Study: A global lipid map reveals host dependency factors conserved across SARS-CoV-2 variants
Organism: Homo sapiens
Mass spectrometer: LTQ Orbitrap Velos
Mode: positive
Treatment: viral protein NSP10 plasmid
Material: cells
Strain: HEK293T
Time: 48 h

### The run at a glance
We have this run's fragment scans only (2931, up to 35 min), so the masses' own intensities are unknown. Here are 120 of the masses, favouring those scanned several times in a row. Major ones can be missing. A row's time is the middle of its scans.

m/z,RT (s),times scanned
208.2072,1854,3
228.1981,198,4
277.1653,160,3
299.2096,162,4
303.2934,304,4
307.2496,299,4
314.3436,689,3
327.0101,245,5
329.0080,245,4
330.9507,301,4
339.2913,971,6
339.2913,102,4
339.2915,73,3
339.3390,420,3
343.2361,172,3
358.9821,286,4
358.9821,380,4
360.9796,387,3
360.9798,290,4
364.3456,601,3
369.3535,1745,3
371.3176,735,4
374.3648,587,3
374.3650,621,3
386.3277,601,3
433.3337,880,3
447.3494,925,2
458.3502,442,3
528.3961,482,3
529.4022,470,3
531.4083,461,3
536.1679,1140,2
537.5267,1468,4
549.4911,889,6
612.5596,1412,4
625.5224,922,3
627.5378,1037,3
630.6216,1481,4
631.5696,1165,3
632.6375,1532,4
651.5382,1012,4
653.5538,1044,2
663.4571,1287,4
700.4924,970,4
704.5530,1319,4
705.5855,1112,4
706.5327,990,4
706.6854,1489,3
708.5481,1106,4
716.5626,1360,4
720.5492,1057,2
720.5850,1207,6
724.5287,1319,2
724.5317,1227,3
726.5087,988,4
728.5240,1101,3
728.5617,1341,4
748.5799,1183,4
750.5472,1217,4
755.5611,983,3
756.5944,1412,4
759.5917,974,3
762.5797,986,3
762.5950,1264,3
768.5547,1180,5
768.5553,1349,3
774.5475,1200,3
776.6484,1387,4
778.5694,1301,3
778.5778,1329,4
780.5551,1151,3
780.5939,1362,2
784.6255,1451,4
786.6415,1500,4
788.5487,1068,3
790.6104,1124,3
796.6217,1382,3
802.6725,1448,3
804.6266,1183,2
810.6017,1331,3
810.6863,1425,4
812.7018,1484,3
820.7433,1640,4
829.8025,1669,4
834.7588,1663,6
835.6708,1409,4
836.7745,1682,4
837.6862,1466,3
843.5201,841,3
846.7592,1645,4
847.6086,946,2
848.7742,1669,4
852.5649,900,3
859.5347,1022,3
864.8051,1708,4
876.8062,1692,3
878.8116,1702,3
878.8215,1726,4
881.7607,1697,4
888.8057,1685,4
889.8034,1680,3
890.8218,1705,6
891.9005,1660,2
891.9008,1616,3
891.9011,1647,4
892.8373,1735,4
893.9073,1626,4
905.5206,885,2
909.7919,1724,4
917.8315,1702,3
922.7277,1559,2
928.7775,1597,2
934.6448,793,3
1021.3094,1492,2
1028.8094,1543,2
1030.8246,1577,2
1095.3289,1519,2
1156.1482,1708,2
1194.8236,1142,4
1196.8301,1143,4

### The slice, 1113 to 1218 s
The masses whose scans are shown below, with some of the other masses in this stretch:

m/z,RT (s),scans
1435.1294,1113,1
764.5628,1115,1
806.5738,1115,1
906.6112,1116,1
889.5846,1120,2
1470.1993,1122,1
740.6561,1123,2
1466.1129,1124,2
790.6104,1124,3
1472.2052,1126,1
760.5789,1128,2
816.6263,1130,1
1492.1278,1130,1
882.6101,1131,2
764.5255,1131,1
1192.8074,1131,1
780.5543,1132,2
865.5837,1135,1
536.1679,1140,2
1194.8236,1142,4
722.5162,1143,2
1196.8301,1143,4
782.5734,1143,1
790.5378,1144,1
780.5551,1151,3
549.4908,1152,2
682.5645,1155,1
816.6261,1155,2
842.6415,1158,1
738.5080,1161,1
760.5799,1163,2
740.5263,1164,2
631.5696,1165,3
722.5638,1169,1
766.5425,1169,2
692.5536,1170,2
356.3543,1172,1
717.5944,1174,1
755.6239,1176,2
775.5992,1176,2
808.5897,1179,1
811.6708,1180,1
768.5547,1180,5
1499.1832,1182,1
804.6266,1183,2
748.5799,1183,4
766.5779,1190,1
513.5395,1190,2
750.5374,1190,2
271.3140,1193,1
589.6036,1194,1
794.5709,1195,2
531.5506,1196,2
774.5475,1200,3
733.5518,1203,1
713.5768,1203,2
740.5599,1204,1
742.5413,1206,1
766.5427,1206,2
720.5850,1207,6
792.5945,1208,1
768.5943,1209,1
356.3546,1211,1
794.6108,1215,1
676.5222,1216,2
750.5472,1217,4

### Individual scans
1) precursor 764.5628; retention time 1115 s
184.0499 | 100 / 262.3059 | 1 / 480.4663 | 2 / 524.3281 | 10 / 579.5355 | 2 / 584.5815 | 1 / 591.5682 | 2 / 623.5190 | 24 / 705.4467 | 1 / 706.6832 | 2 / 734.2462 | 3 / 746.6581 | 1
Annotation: Best ion formula, uncertain: C44H79NO7P+. A better scan would help confirm this.
Peak assignments: m/z 524.3281 C29H49O6P+• | m/z 623.5190 C38H72O4P+ (C6H7NO3 lost)

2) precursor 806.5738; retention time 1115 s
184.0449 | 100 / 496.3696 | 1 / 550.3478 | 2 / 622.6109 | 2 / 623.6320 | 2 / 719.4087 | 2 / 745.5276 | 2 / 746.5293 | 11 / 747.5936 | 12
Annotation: Best ion formula, uncertain: C46H81NO8P+. A better scan would help confirm this.
Peak assignments: m/z 746.5293 C44H75O7P+•

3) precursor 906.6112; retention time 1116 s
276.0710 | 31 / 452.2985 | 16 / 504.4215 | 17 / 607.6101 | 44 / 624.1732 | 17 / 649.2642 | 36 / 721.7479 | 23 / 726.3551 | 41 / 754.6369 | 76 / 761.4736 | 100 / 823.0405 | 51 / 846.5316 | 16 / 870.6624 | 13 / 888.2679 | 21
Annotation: Best ion formula, uncertain: C47H89NO13P+. Much of the strong signal is not assigned to this ion.

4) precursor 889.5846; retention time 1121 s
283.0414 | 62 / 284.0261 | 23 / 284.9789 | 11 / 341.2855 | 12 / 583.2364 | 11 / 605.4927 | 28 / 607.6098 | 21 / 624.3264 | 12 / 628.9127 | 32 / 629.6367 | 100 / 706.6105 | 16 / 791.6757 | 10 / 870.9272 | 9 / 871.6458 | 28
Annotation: Best ion formula, uncertain: C47H86O13P+. A better scan would help confirm this.

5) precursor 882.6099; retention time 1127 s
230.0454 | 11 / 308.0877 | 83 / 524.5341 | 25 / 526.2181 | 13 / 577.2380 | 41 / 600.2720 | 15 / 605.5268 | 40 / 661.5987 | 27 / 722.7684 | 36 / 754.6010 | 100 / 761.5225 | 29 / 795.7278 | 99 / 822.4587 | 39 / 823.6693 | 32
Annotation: Best ion formula, uncertain: C45H89NO13P+. Another ion of the same compound would help confirm this.

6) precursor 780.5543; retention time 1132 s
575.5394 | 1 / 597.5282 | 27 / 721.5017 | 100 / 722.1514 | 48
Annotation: Best ion formula, uncertain: C42H80NNaO8P+. A better scan would help confirm this.

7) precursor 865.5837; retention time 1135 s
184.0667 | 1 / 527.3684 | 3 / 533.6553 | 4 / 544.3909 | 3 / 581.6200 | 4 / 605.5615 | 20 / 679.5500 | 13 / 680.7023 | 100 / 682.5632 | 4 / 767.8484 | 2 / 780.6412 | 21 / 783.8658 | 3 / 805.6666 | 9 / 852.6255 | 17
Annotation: Best ion formula, uncertain: C45H86O13P+. Another ion of the same compound would help confirm this. Much of the strong signal is not assigned to this ion.

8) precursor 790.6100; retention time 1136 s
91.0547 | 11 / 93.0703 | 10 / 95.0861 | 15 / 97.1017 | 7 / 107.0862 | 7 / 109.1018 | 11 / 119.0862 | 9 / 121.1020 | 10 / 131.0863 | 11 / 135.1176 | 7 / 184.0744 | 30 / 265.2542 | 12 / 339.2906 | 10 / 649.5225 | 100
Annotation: By mass alone: 135.1176 C10H15+, 131.0863 C10H11+, 121.1020 C9H13+, 119.0862 C9H11+, 109.1018 C8H13+, 107.0862 C8H11+, 97.1017 C7H13+, 95.0861 C7H11+, 93.0703 C7H9+, 91.0547 C7H7+.

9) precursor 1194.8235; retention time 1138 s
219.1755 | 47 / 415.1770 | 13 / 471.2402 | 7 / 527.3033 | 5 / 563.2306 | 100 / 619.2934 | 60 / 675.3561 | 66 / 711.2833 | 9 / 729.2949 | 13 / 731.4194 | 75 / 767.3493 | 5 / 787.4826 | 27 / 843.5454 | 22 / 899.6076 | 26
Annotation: Best ion formula, uncertain: C73H112NO12+.
Peak assignments: m/z 219.1755 C15H23O+ | m/z 415.1770 C23H27O7+ | m/z 471.2402 C27H35O7+ | m/z 675.3561 C40H51O9+ | m/z 729.2949 C41H45O12+ | m/z 731.4194 C44H59O9+ | m/z 787.4826 C48H67O9+ | m/z 843.5454 C52H75O9+ | m/z 899.6076 C56H83O9+

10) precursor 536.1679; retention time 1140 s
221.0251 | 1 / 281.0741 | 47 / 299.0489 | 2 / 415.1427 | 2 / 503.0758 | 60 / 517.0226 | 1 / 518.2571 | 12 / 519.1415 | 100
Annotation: Reads as siloxane background ion. A better scan would help confirm this.

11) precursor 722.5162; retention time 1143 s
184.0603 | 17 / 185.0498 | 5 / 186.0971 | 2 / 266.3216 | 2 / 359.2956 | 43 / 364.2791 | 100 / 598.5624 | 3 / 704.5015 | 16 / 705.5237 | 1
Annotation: Best ion formula, uncertain: C41H73NO7P+. A better scan would help confirm this.
Peak assignments: m/z 359.2956 C24H39O2+

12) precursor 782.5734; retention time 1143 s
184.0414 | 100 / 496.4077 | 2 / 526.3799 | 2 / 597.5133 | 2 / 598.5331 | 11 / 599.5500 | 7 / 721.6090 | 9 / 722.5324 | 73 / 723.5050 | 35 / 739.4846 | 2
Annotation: Best ion formula, uncertain: C44H81NO8P+. Much of the strong signal is not assigned to this ion.

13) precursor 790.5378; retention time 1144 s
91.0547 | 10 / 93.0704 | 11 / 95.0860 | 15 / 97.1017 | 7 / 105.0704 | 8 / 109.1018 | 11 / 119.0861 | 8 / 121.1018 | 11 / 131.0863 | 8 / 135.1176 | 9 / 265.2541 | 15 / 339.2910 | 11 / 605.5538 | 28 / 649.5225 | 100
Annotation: By mass alone: 135.1176 C10H15+, 131.0863 C10H11+, 121.1018 C9H13+, 119.0861 C9H11+, 109.1018 C8H13+, 105.0704 C8H9+, 97.1017 C7H13+, 95.0860 C7H11+, 93.0704 C7H9+, 91.0547 C7H7+.

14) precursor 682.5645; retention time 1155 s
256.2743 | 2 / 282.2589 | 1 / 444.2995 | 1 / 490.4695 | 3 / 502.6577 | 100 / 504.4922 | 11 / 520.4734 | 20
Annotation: Best ion formula, uncertain: C40H76NO7+. A better scan would help confirm this. Much of the strong signal is not assigned to this ion.

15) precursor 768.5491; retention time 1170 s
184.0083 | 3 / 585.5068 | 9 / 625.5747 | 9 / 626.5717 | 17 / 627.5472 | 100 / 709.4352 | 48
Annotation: Ion formula C43H77NO8P+; adduct and structure open. The selected precursor is its M+2 isotope peak.

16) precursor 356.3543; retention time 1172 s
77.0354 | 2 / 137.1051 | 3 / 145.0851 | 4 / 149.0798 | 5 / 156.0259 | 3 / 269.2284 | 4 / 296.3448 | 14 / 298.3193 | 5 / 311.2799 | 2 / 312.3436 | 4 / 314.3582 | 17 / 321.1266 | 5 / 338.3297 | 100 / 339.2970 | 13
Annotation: Best ion formula, uncertain: C22H46NO2+. Much of the strong signal is not assigned to this ion.

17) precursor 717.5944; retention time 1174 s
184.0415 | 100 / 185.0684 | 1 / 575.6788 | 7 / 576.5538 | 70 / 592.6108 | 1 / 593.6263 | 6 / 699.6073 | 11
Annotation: Likely the lipid SM 35:1;O2 (C40H81N2O6P, [M+H]+). A better scan would help confirm this.

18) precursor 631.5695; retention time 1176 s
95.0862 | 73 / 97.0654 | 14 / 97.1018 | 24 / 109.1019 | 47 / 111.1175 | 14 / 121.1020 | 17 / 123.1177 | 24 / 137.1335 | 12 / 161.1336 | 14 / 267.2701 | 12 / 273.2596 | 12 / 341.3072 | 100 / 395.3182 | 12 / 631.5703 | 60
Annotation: Likely formula C41H76O5 ([M+H-H2O]+, ion C41H75O4+). Likely class: Glycerolipids.
Peak assignments: m/z 95.0862 C7H11+ | m/z 97.0654 C6H9O+ | m/z 97.1018 C7H13+ | m/z 109.1019 C8H13+ | m/z 111.1175 C8H15+ | m/z 121.1020 C9H13+ | m/z 123.1177 C9H15+ | m/z 137.1335 C10H17+ | m/z 161.1336 C12H17+ | m/z 267.2701 C18H35O+ | m/z 273.2596 C20H33+ | m/z 341.3072 C21H41O3+ | m/z 395.3182 C24H43O4+ | m/z 631.5703 C41H75O4+ precursor

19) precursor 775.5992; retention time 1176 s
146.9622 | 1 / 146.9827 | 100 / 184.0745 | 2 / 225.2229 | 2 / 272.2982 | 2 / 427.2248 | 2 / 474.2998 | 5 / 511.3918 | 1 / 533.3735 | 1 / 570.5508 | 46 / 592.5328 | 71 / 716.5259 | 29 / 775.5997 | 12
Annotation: Best ion formula, uncertain: C42H84N2O8P+. A better scan would help confirm this.
Peak assignments: m/z 474.2998 C24H45NO6P+ | m/z 592.5328 C37H70NO4+ (C5H14NO4P lost) | m/z 716.5259 C39H75NO8P+ (C3H9N lost) | m/z 775.5997 C42H84N2O8P+ precursor

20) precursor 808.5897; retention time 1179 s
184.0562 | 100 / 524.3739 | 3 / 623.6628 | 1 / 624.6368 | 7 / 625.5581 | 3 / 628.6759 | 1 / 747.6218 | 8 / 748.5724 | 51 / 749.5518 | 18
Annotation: Best ion formula, uncertain: C46H83NO8P+. A better scan would help confirm this.

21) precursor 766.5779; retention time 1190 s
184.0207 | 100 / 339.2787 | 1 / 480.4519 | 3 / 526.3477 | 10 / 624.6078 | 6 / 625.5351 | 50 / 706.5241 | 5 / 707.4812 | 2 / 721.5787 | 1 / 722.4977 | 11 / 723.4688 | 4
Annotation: Best ion formula, uncertain: C44H81NO7P+. Much of the strong signal is not assigned to this ion.

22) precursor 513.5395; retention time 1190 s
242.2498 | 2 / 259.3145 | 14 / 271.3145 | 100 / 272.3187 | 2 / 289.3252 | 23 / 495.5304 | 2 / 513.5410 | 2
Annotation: Reads as inorganic or metal-containing ion. A better scan would help confirm this.

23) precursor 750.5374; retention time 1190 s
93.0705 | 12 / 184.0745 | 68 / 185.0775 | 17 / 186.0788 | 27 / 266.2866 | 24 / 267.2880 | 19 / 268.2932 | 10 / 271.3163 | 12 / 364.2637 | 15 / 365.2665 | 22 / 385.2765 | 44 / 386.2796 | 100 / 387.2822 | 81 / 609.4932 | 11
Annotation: By mass alone: 93.0705 C7H9+.

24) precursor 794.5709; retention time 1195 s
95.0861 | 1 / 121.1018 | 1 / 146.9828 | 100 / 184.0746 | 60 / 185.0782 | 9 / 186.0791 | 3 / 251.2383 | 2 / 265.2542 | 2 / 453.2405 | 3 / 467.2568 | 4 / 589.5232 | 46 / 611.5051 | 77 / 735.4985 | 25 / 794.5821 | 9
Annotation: Best ion formula, uncertain: C43H82NNaO8P+. Likely class: Glycerophospholipids.
Peak assignments: m/z 146.9828 C2H5NaO4P+ | m/z 589.5232 C38H69O4+ | m/z 735.4985 C40H73NaO8P+ (C3H9N lost)

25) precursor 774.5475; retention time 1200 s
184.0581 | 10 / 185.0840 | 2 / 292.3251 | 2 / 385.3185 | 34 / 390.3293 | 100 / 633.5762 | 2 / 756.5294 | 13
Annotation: Best ion formula, uncertain: C45H77NO7P+. Likely class: Glycerophospholipids. A better scan would help confirm this.

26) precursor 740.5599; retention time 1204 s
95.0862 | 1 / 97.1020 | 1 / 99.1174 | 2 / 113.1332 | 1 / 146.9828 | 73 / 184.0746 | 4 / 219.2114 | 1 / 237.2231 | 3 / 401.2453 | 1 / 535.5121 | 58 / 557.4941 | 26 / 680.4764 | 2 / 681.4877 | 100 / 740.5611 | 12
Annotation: Tentatively the lipid PC O-32:1 (C40H80NO7P, [M+Na]+).
Peak assignments: m/z 146.9828 C2H5NaO4P+ | m/z 535.5121 C35H67O3+ | m/z 681.4877 C37H71NaO7P+ (C3H9N lost) | m/z 740.5611 C40H80NNaO7P+ precursor

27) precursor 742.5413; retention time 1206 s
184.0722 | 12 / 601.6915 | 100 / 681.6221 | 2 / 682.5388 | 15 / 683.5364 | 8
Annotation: Best ion formula, uncertain: C41H77NO8P+. Much of the strong signal is not assigned to this ion.

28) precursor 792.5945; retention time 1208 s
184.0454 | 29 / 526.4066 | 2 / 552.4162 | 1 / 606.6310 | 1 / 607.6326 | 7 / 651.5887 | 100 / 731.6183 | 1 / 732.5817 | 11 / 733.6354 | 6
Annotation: Best ion formula, uncertain: C46H83NO7P+.
Peak assignments: m/z 651.5887 C41H80O3P+ (C5H3NO4 lost)

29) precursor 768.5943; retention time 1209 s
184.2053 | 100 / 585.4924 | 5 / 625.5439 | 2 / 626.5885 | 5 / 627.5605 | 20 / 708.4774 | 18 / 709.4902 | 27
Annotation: Best ion formula, uncertain: C44H83NO7P+.

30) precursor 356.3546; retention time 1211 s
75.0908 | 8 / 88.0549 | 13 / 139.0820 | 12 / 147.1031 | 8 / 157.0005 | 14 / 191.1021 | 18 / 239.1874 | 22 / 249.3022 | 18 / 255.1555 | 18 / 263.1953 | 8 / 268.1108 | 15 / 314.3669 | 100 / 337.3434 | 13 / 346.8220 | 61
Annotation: Best ion formula, uncertain: C22H46NO2+. Much of the strong signal is not assigned to this ion.

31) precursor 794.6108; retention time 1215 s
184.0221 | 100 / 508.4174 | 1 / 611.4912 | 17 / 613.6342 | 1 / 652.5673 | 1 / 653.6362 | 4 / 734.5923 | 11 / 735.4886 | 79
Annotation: Best ion formula, uncertain: C46H85NO7P+. A better scan would help confirm this. Much of the strong signal is not assigned to this ion.

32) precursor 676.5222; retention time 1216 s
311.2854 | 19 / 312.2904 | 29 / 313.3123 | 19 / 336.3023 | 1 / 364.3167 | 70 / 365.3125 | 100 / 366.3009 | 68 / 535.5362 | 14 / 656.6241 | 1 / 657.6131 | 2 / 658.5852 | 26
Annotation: Best ion formula, uncertain: C37H73NO7P+. The selected precursor is its M+2 isotope peak.

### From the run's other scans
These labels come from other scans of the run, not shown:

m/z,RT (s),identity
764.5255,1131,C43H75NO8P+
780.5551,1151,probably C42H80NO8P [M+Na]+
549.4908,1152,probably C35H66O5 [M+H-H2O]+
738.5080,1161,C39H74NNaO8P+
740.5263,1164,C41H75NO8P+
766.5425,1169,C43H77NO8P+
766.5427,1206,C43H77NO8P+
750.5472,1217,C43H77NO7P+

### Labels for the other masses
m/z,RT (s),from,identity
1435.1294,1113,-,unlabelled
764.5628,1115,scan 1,tentatively C44H79NO7P+
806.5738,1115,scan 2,tentatively C46H81NO8P+
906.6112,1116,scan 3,tentatively C47H89NO13P+ (the spectrum may be mixed)
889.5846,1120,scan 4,tentatively C47H86O13P+
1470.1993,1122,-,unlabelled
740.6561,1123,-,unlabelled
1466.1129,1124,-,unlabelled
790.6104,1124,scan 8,unlabelled
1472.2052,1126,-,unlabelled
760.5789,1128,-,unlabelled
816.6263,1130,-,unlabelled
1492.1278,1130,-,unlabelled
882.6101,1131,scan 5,tentatively C45H89NO13P+
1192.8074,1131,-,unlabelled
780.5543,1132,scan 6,tentatively C42H80NNaO8P+
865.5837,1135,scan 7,tentatively C45H86O13P+ (the spectrum may be mixed)
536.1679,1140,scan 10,probably a siloxane background ion
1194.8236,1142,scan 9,tentatively C73H112NO12+
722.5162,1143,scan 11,tentatively C41H73NO7P+
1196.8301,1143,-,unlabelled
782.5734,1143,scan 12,tentatively C44H81NO8P+ (the spectrum may be mixed)
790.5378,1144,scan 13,unlabelled
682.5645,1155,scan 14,tentatively C40H76NO7+ (the spectrum may be mixed)
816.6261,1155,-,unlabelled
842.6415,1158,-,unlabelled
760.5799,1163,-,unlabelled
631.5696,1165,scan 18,probably C41H76O5 [M+H-H2O]+
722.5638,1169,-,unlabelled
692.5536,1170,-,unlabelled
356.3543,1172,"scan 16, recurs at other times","tentatively C22H46NO2+ (the spectrum may be mixed) (perhaps background, or a peak's tail)"
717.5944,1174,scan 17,"likely SM 35:1;O2, C40H81N2O6P [M+H]+"
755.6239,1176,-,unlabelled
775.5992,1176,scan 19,tentatively C42H84N2O8P+
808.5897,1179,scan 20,tentatively C46H83NO8P+
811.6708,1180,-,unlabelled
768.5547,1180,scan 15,perhaps an isotope peak of C43H77NO8P+
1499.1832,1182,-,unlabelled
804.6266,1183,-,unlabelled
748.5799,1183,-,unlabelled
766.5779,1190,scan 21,tentatively C44H81NO7P+ (the spectrum may be mixed)
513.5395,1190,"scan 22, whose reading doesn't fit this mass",unlabelled
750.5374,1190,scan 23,unlabelled
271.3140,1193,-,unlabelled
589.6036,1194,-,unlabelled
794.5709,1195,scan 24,tentatively C43H82NNaO8P+
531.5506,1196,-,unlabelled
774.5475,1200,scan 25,tentatively C45H77NO7P+
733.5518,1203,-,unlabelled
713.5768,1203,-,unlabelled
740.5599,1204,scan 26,"tentatively PC O-32:1, C40H80NO7P [M+Na]+"
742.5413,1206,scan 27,tentatively C41H77NO8P+ (the spectrum may be mixed)
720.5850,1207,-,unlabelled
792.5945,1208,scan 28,tentatively C46H83NO7P+
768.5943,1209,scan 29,tentatively C44H83NO7P+
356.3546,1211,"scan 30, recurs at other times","tentatively C22H46NO2+ (the spectrum may be mixed) (perhaps background, or a peak's tail)"
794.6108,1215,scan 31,tentatively C46H85NO7P+ (the spectrum may be mixed)
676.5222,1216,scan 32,perhaps an isotope peak of C37H73NO7P+